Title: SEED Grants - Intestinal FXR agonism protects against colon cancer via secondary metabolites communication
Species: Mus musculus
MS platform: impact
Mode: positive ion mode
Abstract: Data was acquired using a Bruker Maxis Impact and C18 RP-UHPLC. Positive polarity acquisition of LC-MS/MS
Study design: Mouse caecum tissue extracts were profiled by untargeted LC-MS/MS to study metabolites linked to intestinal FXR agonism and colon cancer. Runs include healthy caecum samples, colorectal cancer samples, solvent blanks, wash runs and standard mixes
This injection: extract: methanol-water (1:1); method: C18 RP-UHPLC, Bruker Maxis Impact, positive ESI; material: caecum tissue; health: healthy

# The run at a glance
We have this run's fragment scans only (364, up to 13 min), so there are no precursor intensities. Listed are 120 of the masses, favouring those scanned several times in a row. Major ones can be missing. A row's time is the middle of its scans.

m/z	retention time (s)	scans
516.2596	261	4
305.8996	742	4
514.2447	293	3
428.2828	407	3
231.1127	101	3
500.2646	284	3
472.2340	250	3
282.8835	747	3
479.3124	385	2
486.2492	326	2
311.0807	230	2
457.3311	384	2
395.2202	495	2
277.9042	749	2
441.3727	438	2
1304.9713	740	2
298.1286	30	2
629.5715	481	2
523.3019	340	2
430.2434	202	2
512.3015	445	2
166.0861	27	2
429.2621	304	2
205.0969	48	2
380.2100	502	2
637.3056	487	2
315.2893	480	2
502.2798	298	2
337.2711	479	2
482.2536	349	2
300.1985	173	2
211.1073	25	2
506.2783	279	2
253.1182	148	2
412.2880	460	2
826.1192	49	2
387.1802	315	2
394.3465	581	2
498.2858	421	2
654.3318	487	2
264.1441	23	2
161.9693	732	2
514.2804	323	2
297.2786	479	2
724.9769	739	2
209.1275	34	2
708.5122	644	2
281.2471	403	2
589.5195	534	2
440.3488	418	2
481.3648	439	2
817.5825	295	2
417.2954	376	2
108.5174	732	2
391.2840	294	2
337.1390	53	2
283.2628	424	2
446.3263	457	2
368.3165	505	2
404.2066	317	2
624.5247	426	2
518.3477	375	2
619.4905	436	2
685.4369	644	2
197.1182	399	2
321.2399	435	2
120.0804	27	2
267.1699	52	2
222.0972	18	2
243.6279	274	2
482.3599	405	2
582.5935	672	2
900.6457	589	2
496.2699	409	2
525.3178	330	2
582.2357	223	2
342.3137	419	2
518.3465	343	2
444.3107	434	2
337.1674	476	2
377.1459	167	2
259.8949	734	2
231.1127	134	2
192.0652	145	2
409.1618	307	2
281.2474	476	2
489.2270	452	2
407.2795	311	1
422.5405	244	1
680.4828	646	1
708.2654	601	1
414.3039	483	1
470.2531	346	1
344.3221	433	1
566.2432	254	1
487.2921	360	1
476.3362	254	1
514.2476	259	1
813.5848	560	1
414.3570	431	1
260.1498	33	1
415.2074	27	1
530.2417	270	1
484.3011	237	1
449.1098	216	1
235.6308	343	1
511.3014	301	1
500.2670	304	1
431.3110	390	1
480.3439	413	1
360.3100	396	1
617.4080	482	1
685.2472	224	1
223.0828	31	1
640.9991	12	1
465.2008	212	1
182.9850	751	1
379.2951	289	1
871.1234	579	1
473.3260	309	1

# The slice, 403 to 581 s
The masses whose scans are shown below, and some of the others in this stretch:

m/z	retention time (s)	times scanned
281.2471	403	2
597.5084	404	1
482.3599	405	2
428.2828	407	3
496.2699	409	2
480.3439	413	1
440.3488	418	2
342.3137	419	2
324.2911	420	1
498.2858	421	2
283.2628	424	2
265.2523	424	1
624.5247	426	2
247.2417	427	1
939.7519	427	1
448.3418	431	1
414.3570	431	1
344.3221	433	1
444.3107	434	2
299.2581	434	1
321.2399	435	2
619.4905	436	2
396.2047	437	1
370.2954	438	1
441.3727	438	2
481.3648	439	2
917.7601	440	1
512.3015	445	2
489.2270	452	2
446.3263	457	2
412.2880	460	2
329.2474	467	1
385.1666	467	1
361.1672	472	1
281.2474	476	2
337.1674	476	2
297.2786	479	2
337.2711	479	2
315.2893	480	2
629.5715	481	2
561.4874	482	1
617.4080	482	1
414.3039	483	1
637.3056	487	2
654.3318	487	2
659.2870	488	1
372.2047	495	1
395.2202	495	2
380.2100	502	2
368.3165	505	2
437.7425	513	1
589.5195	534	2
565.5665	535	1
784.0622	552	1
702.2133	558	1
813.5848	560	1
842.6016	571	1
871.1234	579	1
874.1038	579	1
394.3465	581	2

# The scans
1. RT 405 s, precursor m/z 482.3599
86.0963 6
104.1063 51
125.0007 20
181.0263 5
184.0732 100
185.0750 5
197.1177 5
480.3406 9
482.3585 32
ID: Likely the lipid LPC O-16:0 (C24H52NO6P, [M+H]+). Confidence 0.74.
Peaks:
- 86.0963: C5H12N+
- 104.1063: C5H14NO+
- 181.0263: C5H10O5P+
- 184.0732: C5H15NO4P+
- 197.1177: C11H17O3+
- 482.3585: C24H53NO6P+ precursor

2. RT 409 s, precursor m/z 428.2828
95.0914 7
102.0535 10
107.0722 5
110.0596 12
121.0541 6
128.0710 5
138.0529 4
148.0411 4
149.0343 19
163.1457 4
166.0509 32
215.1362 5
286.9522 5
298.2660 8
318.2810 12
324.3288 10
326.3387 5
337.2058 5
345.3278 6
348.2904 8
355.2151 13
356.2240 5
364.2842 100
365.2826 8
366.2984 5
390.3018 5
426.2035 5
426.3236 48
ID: Best ion formula, uncertain: C23H42NO4S+.

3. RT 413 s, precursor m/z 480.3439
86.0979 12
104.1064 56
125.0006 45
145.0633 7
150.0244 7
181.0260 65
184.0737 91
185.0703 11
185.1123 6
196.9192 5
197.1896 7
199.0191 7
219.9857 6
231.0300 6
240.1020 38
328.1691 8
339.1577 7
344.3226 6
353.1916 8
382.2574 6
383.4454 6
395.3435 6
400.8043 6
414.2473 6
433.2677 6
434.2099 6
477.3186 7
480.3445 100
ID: Likely formula C24H50NO6P ([M+H]+, ion C24H51NO6P+). This scan alone may not settle the call. Confidence 0.78.
Chance of each structure for C24H50NO6P [M+H]+:
- CCCCCCCCCCCCCCC=COCC(CO)OP(=O)([O-])OCC[N+](C)(C)C 4%
- something else 96%
Peaks:
- 104.1064: C5H14NO+
- 181.0260: C5H10O5P+
- 184.0737: C5H15NO4P+
- 197.1896: C13H25O+
- 480.3445: C24H51NO6P+ precursor

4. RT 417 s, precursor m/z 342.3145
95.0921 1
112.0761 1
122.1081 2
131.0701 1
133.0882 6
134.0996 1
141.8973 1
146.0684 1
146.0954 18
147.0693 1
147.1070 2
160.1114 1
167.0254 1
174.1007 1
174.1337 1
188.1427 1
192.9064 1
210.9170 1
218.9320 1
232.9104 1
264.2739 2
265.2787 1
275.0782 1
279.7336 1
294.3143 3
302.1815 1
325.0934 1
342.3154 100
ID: Formula candidates: C24H40N+ 0.58. Assuming C24H40N+: fragments: 188.1427 C13H18N+, 160.1114 C11H14N+, 146.0954 C10H12N+.

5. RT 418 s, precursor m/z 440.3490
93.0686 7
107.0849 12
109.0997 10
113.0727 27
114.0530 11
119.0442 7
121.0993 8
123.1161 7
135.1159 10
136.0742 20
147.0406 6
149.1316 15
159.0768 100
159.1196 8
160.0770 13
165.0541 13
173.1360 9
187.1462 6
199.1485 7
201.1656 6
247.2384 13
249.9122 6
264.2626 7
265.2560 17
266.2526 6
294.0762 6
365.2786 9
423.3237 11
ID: Likely formula C24H45N3O4 ([M+H]+, ion C24H46N3O4+). Confidence 0.78. Class: Carboxylic acids and derivatives. This scan alone may not settle the call.
Peaks:
- 107.0849: C8H11+
- 119.0442: C3H7N2O3+
- 123.1161: C9H15+
- 135.1159: C10H15+
- 147.0406: C4H7N2O4+
- 149.1316: C11H17+
- 159.0768: C6H11N2O3+
- 165.0541: C9H9O3+
- 199.1485: C15H19+
- 247.2384: C13H31N2O2+
- 365.2786: C21H37N2O3+ (C3H9NO lost)

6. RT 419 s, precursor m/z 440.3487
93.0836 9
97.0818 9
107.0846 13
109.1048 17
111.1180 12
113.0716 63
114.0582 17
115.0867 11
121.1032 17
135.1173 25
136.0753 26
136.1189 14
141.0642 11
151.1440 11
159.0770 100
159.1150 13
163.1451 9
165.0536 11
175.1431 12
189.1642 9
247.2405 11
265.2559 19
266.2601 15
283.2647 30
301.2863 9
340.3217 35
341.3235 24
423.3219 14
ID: Likely formula C24H45N3O4 ([M+H]+, ion C24H46N3O4+). Confidence 0.89. Class: Carboxylic acids and derivatives. This scan alone may not settle the call.
Peaks:
- 107.0846: C8H11+
- 113.0716: C5H9N2O+
- 115.0867: C5H11N2O+
- 135.1173: C10H15+
- 136.0753: C8H10NO+
- 159.0770: C6H11N2O3+
- 165.0536: C9H9O3+
- 175.1431: C8H19N2O2+
- 189.1642: C14H21+
- 247.2405: C18H31+
- 423.3219: C24H43N2O4+ (NH3 lost)

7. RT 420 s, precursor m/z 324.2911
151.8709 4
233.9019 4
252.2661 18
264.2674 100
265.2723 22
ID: Tentatively the lipid Cer 20:1;O2 (C20H39NO3, [M+H-H2O]+). This scan alone may not settle the call. Confidence 0.63.
Peaks:
- 264.2674: C18H34N+ (C2H4O2 lost)

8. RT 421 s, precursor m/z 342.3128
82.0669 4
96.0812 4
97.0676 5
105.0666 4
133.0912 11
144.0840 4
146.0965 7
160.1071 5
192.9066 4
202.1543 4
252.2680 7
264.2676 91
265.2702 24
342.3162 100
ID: Not annotated.

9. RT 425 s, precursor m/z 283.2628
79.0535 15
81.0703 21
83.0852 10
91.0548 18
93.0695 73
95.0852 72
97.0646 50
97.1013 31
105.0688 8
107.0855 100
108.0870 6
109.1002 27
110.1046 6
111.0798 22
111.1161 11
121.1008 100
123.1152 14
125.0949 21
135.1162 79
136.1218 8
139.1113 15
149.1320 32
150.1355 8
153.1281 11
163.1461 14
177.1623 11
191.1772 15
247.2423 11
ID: Likely formula C18H34O2 ([M+H]+, ion C18H35O2+). Confidence 0.87. Class: Fatty Acyls.
Peaks:
- 79.0535: C6H7+
- 81.0703: C6H9+
- 83.0852: C6H11+
- 91.0548: C7H7+
- 93.0695: C7H9+
- 95.0852: C7H11+
- 97.0646: C6H9O+
- 97.1013: C7H13+
- 105.0688: C8H9+
- 107.0855: C8H11+
- 109.1002: C8H13+
- 111.0798: C7H11O+
- 111.1161: C8H15+
- 121.1008: C9H13+
- 125.0949: C8H13O+
- 135.1162: C10H15+
- 139.1113: C9H15O+
- 149.1320: C11H17+
- 247.2423: C18H31+ (2 H2O lost)

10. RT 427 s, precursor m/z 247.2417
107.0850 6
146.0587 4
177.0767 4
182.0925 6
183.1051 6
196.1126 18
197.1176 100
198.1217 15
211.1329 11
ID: Best ion formula, uncertain: C18H31+. This ion alone may not settle the call. Much of the strong signal is not assigned to this ion.

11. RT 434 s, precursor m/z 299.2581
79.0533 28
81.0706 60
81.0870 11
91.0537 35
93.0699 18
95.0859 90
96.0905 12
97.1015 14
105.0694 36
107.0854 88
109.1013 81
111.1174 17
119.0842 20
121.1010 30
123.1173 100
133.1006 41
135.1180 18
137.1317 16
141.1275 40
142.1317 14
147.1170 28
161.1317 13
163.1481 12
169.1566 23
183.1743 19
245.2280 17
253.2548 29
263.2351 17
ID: Tentatively 10-Oxooctadecanoic acid, CCCCCCCCC(=O)CCCCCCCCC(=O)O (C18H34O3, [M+H]+). Confidence 0.63. Class: Fatty Acyls.
Chance of each structure for C18H34O3 [M+H]+:
- 10-Oxooctadecanoic acid, CCCCCCCCC(=O)CCCCCCCCC(=O)O 63%
- something else 37%
Peaks:
- 79.0533: C6H7+
- 81.0706: C6H9+
- 91.0537: C7H7+
- 93.0699: C7H9+
- 95.0859: C7H11+
- 97.1015: C7H13+
- 105.0694: C8H9+
- 107.0854: C8H11+
- 109.1013: C8H13+
- 111.1174: C8H15+
- 121.1010: C9H13+
- 123.1173: C9H15+
- 133.1006: C10H13+
- 137.1317: C10H17+
- 141.1275: C9H17O+
- 147.1170: C11H15+
- 161.1317: C12H17+
- 163.1481: C12H19+
- 183.1743: C12H23O+

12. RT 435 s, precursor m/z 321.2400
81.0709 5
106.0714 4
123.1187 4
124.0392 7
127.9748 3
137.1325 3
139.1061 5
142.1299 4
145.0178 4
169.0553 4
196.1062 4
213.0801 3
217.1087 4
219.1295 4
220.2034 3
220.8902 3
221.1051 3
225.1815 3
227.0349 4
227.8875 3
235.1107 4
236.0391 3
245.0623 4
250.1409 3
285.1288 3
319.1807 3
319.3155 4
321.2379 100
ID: Appears at about the same time as scan 11, and together they fit one molecule, C18H34O3, as [M+H]+ there and [M+Na]+ here. So this ion is probably C18H34NaO3+.

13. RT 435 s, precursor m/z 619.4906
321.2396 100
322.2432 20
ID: Appears at about the same time as scan 11, and together they fit one molecule, C18H34O3, as [M+H]+ there and [2M+Na]+ here. The ion is then C36H68NaO6+.
Peaks:
- 321.2396: C18H34NaO3+

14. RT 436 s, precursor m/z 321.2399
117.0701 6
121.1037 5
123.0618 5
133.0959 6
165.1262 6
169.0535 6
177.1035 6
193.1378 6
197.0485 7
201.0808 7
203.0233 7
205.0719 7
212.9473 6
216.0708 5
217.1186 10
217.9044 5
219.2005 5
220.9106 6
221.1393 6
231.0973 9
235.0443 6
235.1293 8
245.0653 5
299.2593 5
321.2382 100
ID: Elutes with scan 11, and together they fit one molecule, C18H34O3, as [M+H]+ there and [M+Na]+ here. The ion is then C18H34NaO3+.

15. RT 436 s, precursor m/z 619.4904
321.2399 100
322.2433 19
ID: Appears at about the same time as scan 11, and together they fit one molecule, C18H34O3, as [M+H]+ there and [2M+Na]+ here. So this ion is probably C36H68NaO6+.
Peaks:
- 321.2399: C18H34NaO3+

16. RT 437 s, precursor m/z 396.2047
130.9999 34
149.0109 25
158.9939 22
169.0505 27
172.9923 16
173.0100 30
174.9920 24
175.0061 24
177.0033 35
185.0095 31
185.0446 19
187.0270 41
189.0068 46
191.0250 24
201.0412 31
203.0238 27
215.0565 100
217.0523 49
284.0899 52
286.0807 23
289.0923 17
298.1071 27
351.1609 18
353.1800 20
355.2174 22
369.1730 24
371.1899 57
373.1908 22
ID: By mass alone: 169.0505 C9H5N4+.

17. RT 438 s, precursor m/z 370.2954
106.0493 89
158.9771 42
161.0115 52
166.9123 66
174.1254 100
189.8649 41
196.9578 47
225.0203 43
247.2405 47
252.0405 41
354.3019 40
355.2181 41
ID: Best ion formula, uncertain: C21H40NO4+.

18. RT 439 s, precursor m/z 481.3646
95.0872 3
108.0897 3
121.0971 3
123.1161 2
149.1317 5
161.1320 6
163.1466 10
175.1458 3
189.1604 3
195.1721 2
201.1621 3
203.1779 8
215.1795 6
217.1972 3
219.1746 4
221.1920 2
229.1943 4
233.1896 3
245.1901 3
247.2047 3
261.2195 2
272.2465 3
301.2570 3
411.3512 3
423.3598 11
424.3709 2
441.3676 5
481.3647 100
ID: Likely formula C30H50O3 ([M+Na]+, ion C30H50NaO3+). Confidence 0.82.
Peaks:
- 123.1161: C9H15+
- 149.1317: C11H17+
- 161.1320: C12H17+
- 195.1721: C11H24NaO+
- 215.1795: C16H23+
- 219.1746: C15H23O+
- 229.1943: C17H25+
- 233.1896: C16H25O+
- 245.1901: C17H25O+
- 247.2047: C17H27O+
- 481.3647: C30H50NaO3+ precursor

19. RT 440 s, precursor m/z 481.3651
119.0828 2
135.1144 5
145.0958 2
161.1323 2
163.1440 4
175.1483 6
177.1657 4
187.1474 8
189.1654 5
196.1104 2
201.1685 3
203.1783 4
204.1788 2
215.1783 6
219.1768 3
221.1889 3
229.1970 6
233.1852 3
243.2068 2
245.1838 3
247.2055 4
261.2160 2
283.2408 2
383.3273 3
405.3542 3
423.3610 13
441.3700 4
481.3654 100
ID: The ion is C30H50NaO3+. This scan alone may not settle the call.

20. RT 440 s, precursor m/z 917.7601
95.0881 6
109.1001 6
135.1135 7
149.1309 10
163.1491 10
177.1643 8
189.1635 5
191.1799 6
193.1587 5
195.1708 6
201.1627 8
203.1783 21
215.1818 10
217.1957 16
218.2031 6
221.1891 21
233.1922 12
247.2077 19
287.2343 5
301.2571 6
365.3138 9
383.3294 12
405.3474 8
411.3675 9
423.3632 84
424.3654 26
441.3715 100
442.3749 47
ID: Elutes with scan 18, and the two masses fit one molecule, C30H50O3, as [M+Na]+ there and [2M+H]+ here. That would make the ion C60H101O6+.

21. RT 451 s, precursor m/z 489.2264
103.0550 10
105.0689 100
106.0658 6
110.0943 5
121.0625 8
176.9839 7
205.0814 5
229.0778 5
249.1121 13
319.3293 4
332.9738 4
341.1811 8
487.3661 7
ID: Best ion formula, uncertain: C30H33O6+. This ion alone may not settle the call. Confidence 0.68.
Peaks:
- 103.0550: C8H7+
- 105.0689: C8H9+
- 249.1121: C14H17O4+

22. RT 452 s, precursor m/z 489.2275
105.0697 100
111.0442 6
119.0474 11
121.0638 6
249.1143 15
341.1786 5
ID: Best ion formula, uncertain: C30H33O6+. This ion alone may not settle the call. Confidence 0.72.
Peaks:
- 105.0697: C8H9+
- 111.0442: C6H7O2+
- 121.0638: C8H9O+

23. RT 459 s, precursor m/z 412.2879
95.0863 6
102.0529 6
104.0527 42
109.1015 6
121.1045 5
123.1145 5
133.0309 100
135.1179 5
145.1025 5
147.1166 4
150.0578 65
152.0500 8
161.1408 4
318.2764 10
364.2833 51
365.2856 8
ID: Tentatively the lipid FA 18:2 amide of methionine (C23H41NO3S, [M+H]+). Confidence 0.59.
Peaks:
- 95.0863: C7H11+
- 104.0527: C4H10NS+
- 109.1015: C8H13+
- 133.0309: C5H9O2S+
- 147.1166: C11H15+
- 150.0578: C5H12NO2S+
- 364.2833: C22H38NO3+ (CH4S lost)

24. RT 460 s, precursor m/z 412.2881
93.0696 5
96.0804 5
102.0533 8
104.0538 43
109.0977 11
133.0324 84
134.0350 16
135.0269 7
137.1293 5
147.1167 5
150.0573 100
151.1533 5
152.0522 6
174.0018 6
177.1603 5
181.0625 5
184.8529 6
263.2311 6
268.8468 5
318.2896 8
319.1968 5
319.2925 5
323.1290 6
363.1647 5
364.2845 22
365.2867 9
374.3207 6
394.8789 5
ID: Likely the lipid FA 18:2 amide of methionine (C23H41NO3S, [M+H]+). This scan alone may not settle the call. Confidence 0.71.
Peaks:
- 93.0696: C7H9+
- 96.0804: C6H10N+
- 133.0324: C5H9O2S+
- 135.0269: C8H7S+
- 147.1167: C11H15+
- 150.0573: C5H12NO2S+
- 152.0522: C8H10NS+
- 364.2845: C22H38NO3+ (CH4S lost)

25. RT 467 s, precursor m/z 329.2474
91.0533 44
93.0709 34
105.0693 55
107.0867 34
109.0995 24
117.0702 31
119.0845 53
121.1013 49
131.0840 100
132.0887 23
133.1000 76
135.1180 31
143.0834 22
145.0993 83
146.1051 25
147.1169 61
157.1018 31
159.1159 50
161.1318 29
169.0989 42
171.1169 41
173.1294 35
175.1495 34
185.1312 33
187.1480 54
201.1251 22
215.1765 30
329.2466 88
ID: The ion is C22H33O2+. This scan alone may not settle the call.

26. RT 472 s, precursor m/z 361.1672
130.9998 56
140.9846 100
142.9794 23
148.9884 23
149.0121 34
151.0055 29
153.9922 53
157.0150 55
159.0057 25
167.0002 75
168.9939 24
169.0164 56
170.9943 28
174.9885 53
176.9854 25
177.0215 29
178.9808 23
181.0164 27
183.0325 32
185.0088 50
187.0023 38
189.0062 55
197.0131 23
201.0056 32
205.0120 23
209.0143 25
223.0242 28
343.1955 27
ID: Reads as metal adduct ion. This scan alone may not settle the call. Confidence 0.81.

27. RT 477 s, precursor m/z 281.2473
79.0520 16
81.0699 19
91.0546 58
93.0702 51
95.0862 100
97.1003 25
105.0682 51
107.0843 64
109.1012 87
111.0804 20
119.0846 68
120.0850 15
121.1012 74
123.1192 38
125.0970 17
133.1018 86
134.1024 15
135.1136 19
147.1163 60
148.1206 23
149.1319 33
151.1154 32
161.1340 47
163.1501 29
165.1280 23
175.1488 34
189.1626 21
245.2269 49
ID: The ion is C18H33O2+. Confidence 0.98. Class: Fatty Acyls. This scan alone may not settle the call.
Peaks:
- 81.0699: C6H9+
- 91.0546: C7H7+
- 93.0702: C7H9+
- 95.0862: C7H11+
- 97.1003: C7H13+
- 109.1012: C8H13+
- 111.0804: C7H11O+
- 119.0846: C9H11+
- 121.1012: C9H13+
- 133.1018: C10H13+
- 147.1163: C11H15+
- 149.1319: C11H17+
- 165.1280: C11H17O+

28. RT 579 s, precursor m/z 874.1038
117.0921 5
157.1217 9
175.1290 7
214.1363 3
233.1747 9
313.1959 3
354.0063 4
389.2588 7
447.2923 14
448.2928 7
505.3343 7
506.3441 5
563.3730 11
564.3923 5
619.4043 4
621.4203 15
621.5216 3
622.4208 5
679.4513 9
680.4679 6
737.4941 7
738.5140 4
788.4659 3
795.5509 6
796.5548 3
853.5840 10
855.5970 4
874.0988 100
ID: By mass alone: 157.1217 C9H17O2+.

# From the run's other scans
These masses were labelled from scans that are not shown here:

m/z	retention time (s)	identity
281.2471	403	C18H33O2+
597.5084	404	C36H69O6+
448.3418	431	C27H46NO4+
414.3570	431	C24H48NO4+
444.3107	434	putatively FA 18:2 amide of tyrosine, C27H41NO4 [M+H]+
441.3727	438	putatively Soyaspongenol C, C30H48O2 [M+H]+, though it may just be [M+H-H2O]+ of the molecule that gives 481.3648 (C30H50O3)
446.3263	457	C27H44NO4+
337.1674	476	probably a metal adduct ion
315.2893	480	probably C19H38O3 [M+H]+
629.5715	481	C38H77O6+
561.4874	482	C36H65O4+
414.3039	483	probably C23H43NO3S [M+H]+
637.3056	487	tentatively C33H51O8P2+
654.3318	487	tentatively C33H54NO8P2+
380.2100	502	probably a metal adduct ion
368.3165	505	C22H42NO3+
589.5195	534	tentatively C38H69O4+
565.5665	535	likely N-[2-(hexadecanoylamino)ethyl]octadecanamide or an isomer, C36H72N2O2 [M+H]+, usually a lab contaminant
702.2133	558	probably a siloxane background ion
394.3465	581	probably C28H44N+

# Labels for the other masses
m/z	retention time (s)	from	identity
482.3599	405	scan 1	likely LPC O-16:0, C24H52NO6P [M+H]+
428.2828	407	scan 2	tentatively C23H42NO4S+
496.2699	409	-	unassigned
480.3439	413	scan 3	probably C24H50NO6P [M+H]+
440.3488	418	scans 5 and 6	probably C24H45N3O4 [M+H]+
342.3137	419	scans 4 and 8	unassigned
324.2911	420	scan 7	tentatively Cer 20:1;O2, C20H39NO3 [M+H-H2O]+
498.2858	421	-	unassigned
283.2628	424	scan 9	probably C18H34O2 [M+H]+
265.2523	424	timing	probably [M+H-H2O]+ of the molecule that gives 283.2628 (C18H34O2)
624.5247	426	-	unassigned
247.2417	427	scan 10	tentatively C18H31+ (the spectrum may be mixed)
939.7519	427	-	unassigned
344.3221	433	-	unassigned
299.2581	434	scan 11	tentatively 10-Oxooctadecanoic acid, C18H34O3 [M+H]+
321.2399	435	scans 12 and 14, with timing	probably [M+Na]+ of the molecule that gives 299.2581 (tentatively 10-Oxooctadecanoic acid)
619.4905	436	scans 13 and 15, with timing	probably [2M+Na]+ of the molecule that gives 299.2581 (tentatively 10-Oxooctadecanoic acid)
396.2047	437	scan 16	unassigned
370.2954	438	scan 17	tentatively C21H40NO4+
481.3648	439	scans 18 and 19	probably C30H50O3 [M+Na]+
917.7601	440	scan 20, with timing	probably [2M+H]+ of the molecule that gives 481.3648 (C30H50O3)
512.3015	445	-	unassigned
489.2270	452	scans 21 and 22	tentatively C30H33O6+
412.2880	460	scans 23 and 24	likely FA 18:2 amide of methionine, C23H41NO3S [M+H]+
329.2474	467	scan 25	probably C22H33O2+
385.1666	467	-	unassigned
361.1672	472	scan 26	probably a metal adduct ion
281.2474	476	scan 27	probably C18H33O2+
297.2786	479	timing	probably [M+H-H2O]+ of the molecule that gives 315.2893 (C19H38O3)
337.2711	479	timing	probably [M+Na]+ of the molecule that gives 315.2893 (C19H38O3)
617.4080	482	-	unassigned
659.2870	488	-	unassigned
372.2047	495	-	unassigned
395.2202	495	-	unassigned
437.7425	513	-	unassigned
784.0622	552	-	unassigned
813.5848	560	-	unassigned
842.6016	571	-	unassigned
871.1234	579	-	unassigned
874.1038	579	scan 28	unassigned

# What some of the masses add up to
- At 424 s, 2 masses probably come from one molecule, C18H34O2: 283.2628 [M+H]+ and 265.2523 [M+H-H2O]+.
- At 434 s, 3 masses probably come from one molecule, tentatively 10-Oxooctadecanoic acid (C18H34O3): 299.2581 [M+H]+, 321.2399 [M+Na]+ and 619.4905 [2M+Na]+.
- At 439 s, 2 masses probably come from one molecule, C30H50O3: 481.3648 [M+Na]+ and 917.7601 [2M+H]+.
- At 480 s, 3 masses probably come from one molecule, C19H38O3: 315.2893 [M+H]+, 337.2711 [M+Na]+ and 297.2786 [M+H-H2O]+.